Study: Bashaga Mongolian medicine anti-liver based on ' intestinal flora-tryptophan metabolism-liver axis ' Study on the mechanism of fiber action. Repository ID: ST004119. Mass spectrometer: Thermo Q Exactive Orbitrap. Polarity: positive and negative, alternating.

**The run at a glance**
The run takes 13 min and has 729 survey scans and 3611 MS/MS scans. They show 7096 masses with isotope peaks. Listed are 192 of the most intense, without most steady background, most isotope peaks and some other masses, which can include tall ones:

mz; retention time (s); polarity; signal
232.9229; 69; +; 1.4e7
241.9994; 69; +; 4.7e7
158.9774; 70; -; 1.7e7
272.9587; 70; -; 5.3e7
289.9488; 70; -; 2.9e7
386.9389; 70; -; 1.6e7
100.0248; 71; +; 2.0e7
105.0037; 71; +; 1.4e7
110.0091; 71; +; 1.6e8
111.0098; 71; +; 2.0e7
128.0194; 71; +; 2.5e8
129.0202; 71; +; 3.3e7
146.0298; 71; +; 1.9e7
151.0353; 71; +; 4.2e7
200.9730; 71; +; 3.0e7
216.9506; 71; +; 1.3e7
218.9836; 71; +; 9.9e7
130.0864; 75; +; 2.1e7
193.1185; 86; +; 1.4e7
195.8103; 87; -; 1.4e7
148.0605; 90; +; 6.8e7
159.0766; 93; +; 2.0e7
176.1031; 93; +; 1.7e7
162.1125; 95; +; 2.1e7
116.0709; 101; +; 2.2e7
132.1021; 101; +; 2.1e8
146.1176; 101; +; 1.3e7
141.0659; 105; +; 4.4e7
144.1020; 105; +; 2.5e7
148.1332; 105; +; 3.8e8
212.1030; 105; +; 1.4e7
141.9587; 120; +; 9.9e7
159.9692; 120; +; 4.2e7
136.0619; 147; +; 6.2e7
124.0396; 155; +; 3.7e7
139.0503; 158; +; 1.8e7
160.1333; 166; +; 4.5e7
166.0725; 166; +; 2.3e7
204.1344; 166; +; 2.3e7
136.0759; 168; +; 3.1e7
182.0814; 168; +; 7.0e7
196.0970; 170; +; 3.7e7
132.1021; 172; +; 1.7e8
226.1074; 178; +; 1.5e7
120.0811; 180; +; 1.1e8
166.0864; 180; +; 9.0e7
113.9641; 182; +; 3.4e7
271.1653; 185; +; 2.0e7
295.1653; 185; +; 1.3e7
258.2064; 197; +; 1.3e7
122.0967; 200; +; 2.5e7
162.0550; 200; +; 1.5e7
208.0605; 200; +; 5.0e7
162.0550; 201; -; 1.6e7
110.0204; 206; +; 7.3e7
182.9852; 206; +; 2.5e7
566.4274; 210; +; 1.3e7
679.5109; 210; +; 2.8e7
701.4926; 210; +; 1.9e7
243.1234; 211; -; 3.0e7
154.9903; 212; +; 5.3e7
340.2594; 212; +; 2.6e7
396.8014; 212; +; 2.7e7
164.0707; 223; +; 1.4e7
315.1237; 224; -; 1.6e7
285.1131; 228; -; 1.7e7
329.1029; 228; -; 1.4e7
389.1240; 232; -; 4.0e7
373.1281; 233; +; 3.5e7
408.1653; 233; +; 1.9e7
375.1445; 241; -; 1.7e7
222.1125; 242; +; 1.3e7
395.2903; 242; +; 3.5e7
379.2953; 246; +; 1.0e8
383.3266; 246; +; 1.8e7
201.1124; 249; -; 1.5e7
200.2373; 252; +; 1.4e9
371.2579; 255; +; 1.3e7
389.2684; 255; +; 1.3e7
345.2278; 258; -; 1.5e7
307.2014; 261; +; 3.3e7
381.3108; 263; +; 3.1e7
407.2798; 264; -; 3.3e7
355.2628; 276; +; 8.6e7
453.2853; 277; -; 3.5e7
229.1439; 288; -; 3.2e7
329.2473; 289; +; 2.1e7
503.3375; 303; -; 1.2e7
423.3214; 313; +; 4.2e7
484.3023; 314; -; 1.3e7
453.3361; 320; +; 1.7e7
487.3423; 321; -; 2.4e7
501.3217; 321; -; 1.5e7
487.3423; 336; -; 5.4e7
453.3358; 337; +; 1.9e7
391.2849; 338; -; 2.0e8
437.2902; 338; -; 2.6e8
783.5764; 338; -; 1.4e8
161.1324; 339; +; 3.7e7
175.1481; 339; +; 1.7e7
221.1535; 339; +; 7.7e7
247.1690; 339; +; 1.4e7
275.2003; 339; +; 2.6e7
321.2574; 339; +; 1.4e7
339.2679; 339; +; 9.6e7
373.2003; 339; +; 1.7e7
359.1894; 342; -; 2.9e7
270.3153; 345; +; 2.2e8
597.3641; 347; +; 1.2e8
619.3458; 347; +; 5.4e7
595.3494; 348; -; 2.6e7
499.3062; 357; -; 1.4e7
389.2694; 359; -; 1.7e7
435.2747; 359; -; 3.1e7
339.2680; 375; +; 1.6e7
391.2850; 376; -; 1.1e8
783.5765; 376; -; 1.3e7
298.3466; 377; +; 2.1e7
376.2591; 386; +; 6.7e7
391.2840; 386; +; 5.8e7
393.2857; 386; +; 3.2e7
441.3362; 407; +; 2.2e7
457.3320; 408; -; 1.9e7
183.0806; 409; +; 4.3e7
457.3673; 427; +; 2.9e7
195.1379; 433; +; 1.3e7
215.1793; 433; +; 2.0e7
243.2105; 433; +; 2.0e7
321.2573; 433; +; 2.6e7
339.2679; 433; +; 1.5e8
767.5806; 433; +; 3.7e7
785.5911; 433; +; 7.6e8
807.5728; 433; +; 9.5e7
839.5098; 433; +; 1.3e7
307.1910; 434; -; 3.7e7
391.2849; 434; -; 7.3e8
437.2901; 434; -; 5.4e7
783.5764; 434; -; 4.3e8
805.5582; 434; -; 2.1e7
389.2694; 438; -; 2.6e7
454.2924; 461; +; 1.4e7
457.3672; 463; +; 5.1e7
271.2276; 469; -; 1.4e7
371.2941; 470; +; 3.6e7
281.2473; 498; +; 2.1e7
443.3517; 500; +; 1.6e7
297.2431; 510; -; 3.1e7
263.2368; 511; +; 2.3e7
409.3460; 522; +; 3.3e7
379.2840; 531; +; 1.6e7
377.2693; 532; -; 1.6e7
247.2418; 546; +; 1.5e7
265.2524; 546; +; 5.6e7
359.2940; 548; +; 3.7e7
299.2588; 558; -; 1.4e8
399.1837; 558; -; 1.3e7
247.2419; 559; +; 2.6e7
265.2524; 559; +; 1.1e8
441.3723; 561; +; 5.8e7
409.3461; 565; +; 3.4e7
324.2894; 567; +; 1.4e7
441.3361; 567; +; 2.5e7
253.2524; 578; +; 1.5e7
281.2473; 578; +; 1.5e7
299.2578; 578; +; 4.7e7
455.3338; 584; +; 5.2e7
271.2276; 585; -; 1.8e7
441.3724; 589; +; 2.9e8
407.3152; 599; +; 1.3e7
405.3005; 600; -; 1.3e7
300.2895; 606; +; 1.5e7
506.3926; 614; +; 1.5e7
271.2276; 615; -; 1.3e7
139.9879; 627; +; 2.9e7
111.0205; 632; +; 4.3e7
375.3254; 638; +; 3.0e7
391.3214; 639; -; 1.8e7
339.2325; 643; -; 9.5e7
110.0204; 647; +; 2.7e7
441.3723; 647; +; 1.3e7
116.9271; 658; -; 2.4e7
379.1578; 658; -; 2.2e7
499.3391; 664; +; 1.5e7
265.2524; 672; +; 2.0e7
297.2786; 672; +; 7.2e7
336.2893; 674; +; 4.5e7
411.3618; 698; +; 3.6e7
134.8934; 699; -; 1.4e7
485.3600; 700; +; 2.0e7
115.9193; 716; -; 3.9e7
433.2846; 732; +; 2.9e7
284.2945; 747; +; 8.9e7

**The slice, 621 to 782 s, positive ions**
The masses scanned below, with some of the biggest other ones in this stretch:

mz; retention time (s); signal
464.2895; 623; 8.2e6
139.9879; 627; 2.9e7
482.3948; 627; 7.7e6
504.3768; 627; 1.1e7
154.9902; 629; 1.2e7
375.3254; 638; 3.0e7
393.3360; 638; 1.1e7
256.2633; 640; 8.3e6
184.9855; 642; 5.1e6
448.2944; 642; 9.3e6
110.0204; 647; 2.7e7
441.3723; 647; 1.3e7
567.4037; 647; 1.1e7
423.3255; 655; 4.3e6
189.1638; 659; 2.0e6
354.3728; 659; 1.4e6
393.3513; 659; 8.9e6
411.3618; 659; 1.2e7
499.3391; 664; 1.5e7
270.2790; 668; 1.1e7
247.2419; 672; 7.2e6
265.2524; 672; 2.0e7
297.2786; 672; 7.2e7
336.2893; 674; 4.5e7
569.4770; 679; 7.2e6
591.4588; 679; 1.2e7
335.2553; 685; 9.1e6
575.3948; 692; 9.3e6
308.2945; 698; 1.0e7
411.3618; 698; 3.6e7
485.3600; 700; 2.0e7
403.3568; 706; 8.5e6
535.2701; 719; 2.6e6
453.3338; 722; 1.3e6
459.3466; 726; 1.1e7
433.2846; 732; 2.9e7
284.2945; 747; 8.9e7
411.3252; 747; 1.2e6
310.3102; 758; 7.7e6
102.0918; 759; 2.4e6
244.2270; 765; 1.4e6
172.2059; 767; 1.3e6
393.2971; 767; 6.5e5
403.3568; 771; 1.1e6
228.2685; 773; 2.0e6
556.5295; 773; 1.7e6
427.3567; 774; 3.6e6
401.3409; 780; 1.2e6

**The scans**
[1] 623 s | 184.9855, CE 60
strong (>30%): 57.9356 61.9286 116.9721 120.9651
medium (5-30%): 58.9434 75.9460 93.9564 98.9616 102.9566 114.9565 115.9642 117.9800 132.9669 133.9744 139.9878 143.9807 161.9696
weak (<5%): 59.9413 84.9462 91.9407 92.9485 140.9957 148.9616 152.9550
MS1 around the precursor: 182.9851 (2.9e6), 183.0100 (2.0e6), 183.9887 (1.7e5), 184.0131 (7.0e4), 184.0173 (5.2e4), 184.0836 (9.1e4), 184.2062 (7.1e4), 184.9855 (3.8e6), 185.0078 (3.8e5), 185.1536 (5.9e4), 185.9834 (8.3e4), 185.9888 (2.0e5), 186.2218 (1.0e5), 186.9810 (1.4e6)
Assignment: Likely inorganic or metal-containing ion.

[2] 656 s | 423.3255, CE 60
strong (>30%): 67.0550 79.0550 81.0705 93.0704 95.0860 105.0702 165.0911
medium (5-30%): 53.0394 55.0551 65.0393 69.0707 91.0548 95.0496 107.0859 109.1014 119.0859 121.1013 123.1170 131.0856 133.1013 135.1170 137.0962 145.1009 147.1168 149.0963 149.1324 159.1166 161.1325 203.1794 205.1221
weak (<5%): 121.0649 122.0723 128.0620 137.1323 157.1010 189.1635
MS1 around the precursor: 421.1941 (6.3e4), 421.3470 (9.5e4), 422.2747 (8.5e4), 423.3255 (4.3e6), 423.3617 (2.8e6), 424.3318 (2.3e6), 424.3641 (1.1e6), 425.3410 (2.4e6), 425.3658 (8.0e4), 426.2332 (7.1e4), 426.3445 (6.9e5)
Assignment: Composition C29H43O2+; not identified further. Likely class: Prenol lipids.
Annotated peaks: 203.1794 C15H23+; 165.0911 C10H13O2+; 161.1325 C12H17+; 159.1166 C12H15+; 149.1324 C11H17+; 149.0963 C10H13O+; 147.1168 C11H15+; 145.1009 C11H13+; 137.1323 C10H17+; 137.0962 C9H13O+; 135.1170 C10H15+; 133.1013 C10H13+; 131.0856 C10H11+; 123.1170 C9H15+; 121.1013 C9H13+; 121.0649 C8H9O+; 119.0859 C9H11+; 109.1014 C8H13+; 107.0859 C8H11+; 105.0702 C8H9+; 95.0860 C7H11+; 95.0496 C6H7O+; 93.0704 C7H9+; 91.0548 C7H7+; 81.0705 C6H9+; 79.0550 C6H7+; 69.0707 C5H9+; 67.0550 C5H7+; 65.0393 C5H5+; 55.0551 C4H7+; 53.0394 C4H5+

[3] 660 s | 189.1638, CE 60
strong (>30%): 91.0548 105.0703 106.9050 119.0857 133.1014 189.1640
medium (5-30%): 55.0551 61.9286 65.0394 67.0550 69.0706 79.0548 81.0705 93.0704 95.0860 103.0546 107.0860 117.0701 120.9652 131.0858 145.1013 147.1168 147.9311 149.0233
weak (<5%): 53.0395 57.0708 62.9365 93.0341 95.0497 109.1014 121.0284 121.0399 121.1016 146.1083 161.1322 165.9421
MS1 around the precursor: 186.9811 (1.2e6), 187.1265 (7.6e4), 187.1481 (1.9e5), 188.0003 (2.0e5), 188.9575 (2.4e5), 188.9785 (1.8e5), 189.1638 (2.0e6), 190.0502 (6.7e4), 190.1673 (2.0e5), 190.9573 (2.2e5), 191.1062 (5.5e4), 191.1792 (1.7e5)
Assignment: Composition C14H21+; not identified further.
Annotated peaks: 189.1640 C14H21+ (precursor); 147.1168 C11H15+ (C3H6 lost); 145.1013 C11H13+ (C3H8 lost); 133.1014 C10H13+ (C4H8 lost); 131.0858 C10H11+ (C4H10 lost); 119.0857 C9H11+ (C5H10 lost); 117.0701 C9H9+ (C5H12 lost); 107.0860 C8H11+ (C6H10 lost); 105.0703 C8H9+ (C6H12 lost); 103.0546 C8H7+ (C6H14 lost); 95.0860 C7H11+ (C7H10 lost); 93.0704 C7H9+ (C7H12 lost); 91.0548 C7H7+ (C7H14 lost); 81.0705 C6H9+; 79.0548 C6H7+; 69.0706 C5H9+; 67.0550 C5H7+; 65.0394 C5H5+; 55.0551 C4H7+

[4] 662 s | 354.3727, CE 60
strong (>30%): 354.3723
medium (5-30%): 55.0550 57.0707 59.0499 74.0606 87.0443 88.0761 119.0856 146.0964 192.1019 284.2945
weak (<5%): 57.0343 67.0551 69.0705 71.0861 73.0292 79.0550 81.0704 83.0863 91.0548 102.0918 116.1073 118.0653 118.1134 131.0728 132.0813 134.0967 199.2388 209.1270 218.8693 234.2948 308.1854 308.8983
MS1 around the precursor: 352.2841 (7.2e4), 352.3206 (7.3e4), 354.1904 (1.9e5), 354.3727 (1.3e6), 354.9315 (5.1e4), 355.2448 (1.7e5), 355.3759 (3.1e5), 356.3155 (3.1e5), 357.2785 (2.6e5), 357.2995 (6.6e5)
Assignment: Low-mass fragments fit 134.0967 C9H12N+, 132.0813 C9H10N+, 119.0856 C9H11+, 118.0653 C8H8N+, 116.1073 C6H14NO+, 102.0918 C5H12NO+, 91.0548 C7H7+, 88.0761 C4H10NO+, 87.0443 C4H7O2+, 83.0863 C6H11+, 81.0704 C6H9+, 79.0550 C6H7+, 74.0606 C3H8NO+, 71.0861 C5H11+, 69.0705 C5H9+. No confident formula. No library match.

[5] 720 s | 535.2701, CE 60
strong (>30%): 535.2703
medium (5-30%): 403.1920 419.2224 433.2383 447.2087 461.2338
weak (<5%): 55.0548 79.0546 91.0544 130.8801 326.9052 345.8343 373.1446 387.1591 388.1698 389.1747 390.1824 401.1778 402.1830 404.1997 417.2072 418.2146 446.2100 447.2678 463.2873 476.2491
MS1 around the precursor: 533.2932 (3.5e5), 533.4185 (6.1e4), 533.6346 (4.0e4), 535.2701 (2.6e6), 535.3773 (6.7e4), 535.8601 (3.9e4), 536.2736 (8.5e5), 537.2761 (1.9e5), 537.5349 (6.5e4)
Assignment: Low-mass fragments fit 91.0544 C7H7+, 79.0546 C6H7+, 55.0548 C4H7+. No confident formula. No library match.

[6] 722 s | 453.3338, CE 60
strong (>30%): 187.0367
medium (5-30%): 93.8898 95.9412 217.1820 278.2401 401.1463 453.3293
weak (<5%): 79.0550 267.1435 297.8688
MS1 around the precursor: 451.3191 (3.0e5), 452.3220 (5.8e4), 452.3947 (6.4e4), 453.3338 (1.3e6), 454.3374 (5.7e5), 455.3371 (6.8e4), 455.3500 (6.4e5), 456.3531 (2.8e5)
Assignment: No confident formula. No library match.

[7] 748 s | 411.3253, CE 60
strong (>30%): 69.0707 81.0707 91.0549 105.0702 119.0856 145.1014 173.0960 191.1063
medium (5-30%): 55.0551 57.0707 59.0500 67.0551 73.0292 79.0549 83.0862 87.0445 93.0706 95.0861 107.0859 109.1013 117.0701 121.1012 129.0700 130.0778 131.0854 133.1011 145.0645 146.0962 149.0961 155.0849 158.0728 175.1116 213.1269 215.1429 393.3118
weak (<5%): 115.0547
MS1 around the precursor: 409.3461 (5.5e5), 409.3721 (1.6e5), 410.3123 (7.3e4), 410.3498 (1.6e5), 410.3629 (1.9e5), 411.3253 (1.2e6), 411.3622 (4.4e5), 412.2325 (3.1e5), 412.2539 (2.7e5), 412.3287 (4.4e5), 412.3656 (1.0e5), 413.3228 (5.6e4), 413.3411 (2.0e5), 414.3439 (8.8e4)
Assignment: C28H43O2+; most likely C28H42O2 as [M+H]+. No structure assigned. Likely class: Steroids and steroid derivatives.
Annotated peaks: 175.1116 C12H15O+; 173.0960 C12H13O+; 158.0728 C11H10O+•; 149.0961 C10H13O+; 145.1014 C11H13+; 145.0645 C10H9O+; 133.1011 C10H13+; 131.0854 C10H11+; 130.0778 C10H10+•; 129.0700 C10H9+; 121.1012 C9H13+; 119.0856 C9H11+; 117.0701 C9H9+; 115.0547 C9H7+; 109.1013 C8H13+; 107.0859 C8H11+; 105.0702 C8H9+; 95.0861 C7H11+; 93.0706 C7H9+; 91.0549 C7H7+; 87.0445 C4H7O2+; 83.0862 C6H11+; 81.0707 C6H9+; 79.0549 C6H7+; 73.0292 C3H5O2+; 69.0707 C5H9+; 67.0551 C5H7+; 59.0500 C3H7O+; 57.0707 C4H9+; 55.0551 C4H7+
Chance of each structure: CC(C)C(C)C=CC(C)C1CCC2C3=C(CCC21C)C1(C)CCC(O)CC1=CC3=O as [M+H]+, p=0.38; Ergosterol peroxide, CC(C)C(C)C=CC(C)C1CCC2C1(C)CCC1C23C=CC2(CC(O)CCC12C)OO3 as [M+H-H2O]+, p=0.05; other, p=0.57

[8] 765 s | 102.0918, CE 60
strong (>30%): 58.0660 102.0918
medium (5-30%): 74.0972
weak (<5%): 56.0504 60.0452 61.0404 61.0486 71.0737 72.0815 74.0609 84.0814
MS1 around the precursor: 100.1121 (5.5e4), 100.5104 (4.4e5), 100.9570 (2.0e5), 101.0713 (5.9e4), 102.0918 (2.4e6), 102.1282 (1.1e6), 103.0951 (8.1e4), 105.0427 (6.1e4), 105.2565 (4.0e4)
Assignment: Mass differences fit CO to 74.0972. Low-mass fragments fit 74.0972 C4H12N+. No confident formula. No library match.

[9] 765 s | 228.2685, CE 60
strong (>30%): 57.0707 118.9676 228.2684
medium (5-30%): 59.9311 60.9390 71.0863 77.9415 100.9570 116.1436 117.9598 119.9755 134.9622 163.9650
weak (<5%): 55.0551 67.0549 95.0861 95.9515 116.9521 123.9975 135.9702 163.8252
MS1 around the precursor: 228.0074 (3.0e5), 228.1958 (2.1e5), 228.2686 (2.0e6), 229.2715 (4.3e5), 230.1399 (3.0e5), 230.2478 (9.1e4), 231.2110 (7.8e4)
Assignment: Tentative composition C15H34N+.

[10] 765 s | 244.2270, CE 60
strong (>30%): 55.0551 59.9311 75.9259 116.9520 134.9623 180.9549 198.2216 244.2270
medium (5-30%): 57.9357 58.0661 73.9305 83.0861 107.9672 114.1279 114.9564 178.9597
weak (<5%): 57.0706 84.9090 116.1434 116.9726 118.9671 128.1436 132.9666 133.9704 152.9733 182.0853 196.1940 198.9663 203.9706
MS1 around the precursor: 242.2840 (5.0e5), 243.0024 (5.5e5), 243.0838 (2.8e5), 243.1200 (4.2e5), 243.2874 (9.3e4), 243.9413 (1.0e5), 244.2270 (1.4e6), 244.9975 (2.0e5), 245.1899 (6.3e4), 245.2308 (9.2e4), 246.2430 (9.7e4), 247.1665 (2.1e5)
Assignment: C14H30NO2+; most likely C14H29NO2 as [M+H]+. No structure assigned. Some main peaks are unassigned, so the spectrum may be mixed.

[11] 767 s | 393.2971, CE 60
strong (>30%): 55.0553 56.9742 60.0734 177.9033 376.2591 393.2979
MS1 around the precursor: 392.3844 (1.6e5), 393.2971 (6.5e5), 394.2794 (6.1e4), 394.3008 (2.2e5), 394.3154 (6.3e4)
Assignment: Tentative composition C22H42NaO4+. This scan alone may not settle the call.

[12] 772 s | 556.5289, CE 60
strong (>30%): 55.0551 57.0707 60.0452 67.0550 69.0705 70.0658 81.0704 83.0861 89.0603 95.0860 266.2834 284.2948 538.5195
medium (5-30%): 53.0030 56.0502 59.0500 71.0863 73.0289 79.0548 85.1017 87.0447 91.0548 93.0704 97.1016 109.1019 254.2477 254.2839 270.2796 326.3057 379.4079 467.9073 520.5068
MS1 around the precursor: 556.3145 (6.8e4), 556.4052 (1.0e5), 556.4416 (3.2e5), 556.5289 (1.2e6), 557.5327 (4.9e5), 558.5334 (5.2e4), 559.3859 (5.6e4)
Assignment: A weak lead: Cer 34:0;O3, C34H69NO4, [M+H]+.
Annotated peaks: 326.3057 C20H40NO2+; 270.2796 C17H36NO+; 109.1019 C8H13+; 97.1016 C7H13+; 95.0860 C7H11+; 93.0704 C7H9+; 91.0548 C7H7+; 87.0447 C4H7O2+; 85.1017 C6H13+; 83.0861 C6H11+; 81.0704 C6H9+; 79.0548 C6H7+; 73.0289 C3H5O2+; 71.0863 C5H11+; 70.0658 C4H8N+; 69.0705 C5H9+; 67.0550 C5H7+; 60.0452 C2H6NO+; 59.0500 C3H7O+; 57.0707 C4H9+; 56.0502 C3H6N+; 55.0551 C4H7+; 53.0030 C3HO+

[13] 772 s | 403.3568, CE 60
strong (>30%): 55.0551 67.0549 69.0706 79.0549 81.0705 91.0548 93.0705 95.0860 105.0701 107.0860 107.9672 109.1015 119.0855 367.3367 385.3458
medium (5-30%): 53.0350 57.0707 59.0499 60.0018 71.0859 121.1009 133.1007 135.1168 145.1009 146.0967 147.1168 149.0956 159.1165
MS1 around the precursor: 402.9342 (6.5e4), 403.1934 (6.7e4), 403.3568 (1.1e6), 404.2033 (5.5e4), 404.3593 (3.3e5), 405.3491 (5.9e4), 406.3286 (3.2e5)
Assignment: C27H47O2+; most likely C27H46O2 as [M+H]+. No structure assigned.
Annotated peaks: 367.3367 C27H43+ (2 H2O lost); 159.1165 C12H15+; 147.1168 C11H15+; 145.1009 C11H13+; 135.1168 C10H15+; 121.1009 C9H13+; 119.0855 C9H11+; 109.1015 C8H13+; 107.0860 C8H11+; 105.0701 C8H9+; 95.0860 C7H11+; 93.0705 C7H9+; 91.0548 C7H7+; 81.0705 C6H9+; 79.0549 C6H7+; 71.0859 C5H11+; 69.0706 C5H9+; 67.0549 C5H7+; 59.0499 C3H7O+; 57.0707 C4H9+; 55.0551 C4H7+

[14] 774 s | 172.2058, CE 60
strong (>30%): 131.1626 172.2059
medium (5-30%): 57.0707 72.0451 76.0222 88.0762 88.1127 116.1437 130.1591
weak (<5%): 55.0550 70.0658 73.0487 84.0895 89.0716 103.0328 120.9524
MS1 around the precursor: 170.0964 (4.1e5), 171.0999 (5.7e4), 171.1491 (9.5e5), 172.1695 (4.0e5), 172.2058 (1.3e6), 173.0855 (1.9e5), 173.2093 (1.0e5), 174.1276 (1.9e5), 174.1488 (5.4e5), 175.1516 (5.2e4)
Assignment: C11H26N+; most likely C11H25N as [M+H]+. No structure assigned.

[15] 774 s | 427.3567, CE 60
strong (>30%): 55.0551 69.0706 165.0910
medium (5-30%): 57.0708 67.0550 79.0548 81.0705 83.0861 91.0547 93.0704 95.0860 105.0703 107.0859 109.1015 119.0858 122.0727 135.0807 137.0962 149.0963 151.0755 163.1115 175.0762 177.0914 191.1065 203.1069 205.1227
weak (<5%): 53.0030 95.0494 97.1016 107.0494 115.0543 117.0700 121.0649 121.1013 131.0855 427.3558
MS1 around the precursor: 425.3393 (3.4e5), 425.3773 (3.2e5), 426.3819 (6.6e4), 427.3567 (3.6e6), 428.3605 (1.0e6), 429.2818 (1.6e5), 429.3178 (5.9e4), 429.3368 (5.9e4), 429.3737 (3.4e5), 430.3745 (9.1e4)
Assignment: Tentatively CC(C)=CCCC(C)=CCCC(C)CCCC1(C)CCc2c(C)c(O)c(C)c(C)c2O1 or a related isomer (C29H46O2, [M+H]+). Likely class: Prenol lipids.
Annotated peaks: 427.3558 C29H47O2+ (precursor); 205.1227 C13H17O2+; 203.1069 C13H15O2+; 191.1065 C12H15O2+; 177.0914 C11H13O2+; 175.0762 C11H11O2+; 165.0910 C10H13O2+; 163.1115 C11H15O+; 151.0755 C9H11O2+; 149.0963 C10H13O+; 137.0962 C9H13O+; 135.0807 C9H11O+; 121.1013 C9H13+; 119.0858 C9H11+; 109.1015 C8H13+; 107.0859 C8H11+; 105.0703 C8H9+; 97.1016 C7H13+; 95.0860 C7H11+; 93.0704 C7H9+; 91.0547 C7H7+; 83.0861 C6H11+; 81.0705 C6H9+; 79.0548 C6H7+; 69.0706 C5H9+; 67.0550 C5H7+; 57.0708 C4H9+; 55.0551 C4H7+
Chance of each structure for C29H46O2 [M+H]+: CC(C)=CCCC(C)=CCCC(C)CCCC1(C)CCc2c(C)c(O)c(C)c(C)c2O1, p=0.32; other, p=0.68

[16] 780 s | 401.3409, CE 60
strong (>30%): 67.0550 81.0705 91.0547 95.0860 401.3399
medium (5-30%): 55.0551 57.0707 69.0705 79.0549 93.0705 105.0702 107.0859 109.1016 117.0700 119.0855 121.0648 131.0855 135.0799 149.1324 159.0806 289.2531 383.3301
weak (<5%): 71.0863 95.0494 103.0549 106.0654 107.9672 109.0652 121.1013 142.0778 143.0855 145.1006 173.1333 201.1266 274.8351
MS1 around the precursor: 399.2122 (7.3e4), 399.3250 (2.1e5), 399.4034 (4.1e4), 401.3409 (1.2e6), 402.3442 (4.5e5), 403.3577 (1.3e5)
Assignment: Low-mass fragments fit 173.1333 C13H17+, 121.1013 C9H13+, 121.0648 C8H9O+, 117.0700 C9H9+, 109.1016 C8H13+, 109.0652 C7H9O+, 107.0859 C8H11+, 106.0654 C7H8N+, 105.0702 C8H9+, 103.0549 C8H7+, 95.0860 C7H11+, 95.0494 C6H7O+, 93.0705 C7H9+, 91.0547 C7H7+, 81.0705 C6H9+, 79.0549 C6H7+, 69.0705 C5H9+. No confident formula. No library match.

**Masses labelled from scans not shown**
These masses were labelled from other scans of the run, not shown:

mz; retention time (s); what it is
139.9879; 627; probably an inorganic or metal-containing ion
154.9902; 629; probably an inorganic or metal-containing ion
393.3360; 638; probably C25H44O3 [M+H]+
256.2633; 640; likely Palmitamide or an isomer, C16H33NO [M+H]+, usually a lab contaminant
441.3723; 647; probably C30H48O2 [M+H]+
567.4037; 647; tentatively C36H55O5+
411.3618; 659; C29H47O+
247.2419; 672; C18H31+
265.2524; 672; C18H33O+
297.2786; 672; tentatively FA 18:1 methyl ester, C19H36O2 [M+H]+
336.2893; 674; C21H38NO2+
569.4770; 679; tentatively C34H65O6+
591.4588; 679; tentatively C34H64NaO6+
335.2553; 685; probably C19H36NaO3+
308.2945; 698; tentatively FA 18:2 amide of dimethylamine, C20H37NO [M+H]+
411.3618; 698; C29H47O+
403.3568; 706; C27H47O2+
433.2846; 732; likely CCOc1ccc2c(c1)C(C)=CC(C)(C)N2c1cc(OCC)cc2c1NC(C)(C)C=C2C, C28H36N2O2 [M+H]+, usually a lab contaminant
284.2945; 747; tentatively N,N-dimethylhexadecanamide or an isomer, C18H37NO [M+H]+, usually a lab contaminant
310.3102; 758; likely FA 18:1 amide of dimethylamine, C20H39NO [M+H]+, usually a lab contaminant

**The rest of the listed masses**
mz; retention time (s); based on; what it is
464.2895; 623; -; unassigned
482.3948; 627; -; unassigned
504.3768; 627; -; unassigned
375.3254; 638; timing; probably [M+H-H2O]+ of the molecule that gives 393.3360 (C25H44O3)
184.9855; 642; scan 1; probably an inorganic or metal-containing ion
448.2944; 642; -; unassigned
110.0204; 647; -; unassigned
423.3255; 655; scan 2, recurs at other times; C29H43O2+ (perhaps background, or a peak's tail)
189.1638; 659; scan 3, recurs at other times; C14H21+ (perhaps background, or a peak's tail)
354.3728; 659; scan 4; unassigned
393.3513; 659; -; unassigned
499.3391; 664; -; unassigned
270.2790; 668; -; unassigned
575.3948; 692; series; probably an ethoxylated polymer, one of a series 44.026 Da apart in neutral mass
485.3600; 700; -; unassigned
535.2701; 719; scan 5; unassigned
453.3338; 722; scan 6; unassigned
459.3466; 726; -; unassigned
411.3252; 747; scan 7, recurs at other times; probably C28H42O2 [M+H]+ (perhaps background, or a peak's tail)
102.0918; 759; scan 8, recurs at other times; unassigned (perhaps background, or a peak's tail)
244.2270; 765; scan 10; probably C14H29NO2 [M+H]+ (the spectrum may be mixed)
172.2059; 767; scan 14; probably C11H25N [M+H]+
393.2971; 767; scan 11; tentatively C22H42NaO4+
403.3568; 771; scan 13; probably C27H46O2 [M+H]+
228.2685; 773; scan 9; tentatively C15H34N+
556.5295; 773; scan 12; tentatively Cer 34:0;O3, C34H69NO4 [M+H]+
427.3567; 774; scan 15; tentatively CC(C)=CCCC(C)=CCCC(C)CCCC1(C)CCc2c(C)c(O)c(C)c(C)c2O1 or an isomer, C29H46O2 [M+H]+
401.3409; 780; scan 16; unassigned

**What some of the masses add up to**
- At 638 s, 2 masses probably come from one molecule, C25H44O3: 393.3360 [M+H]+ and 375.3254 [M+H-H2O]+.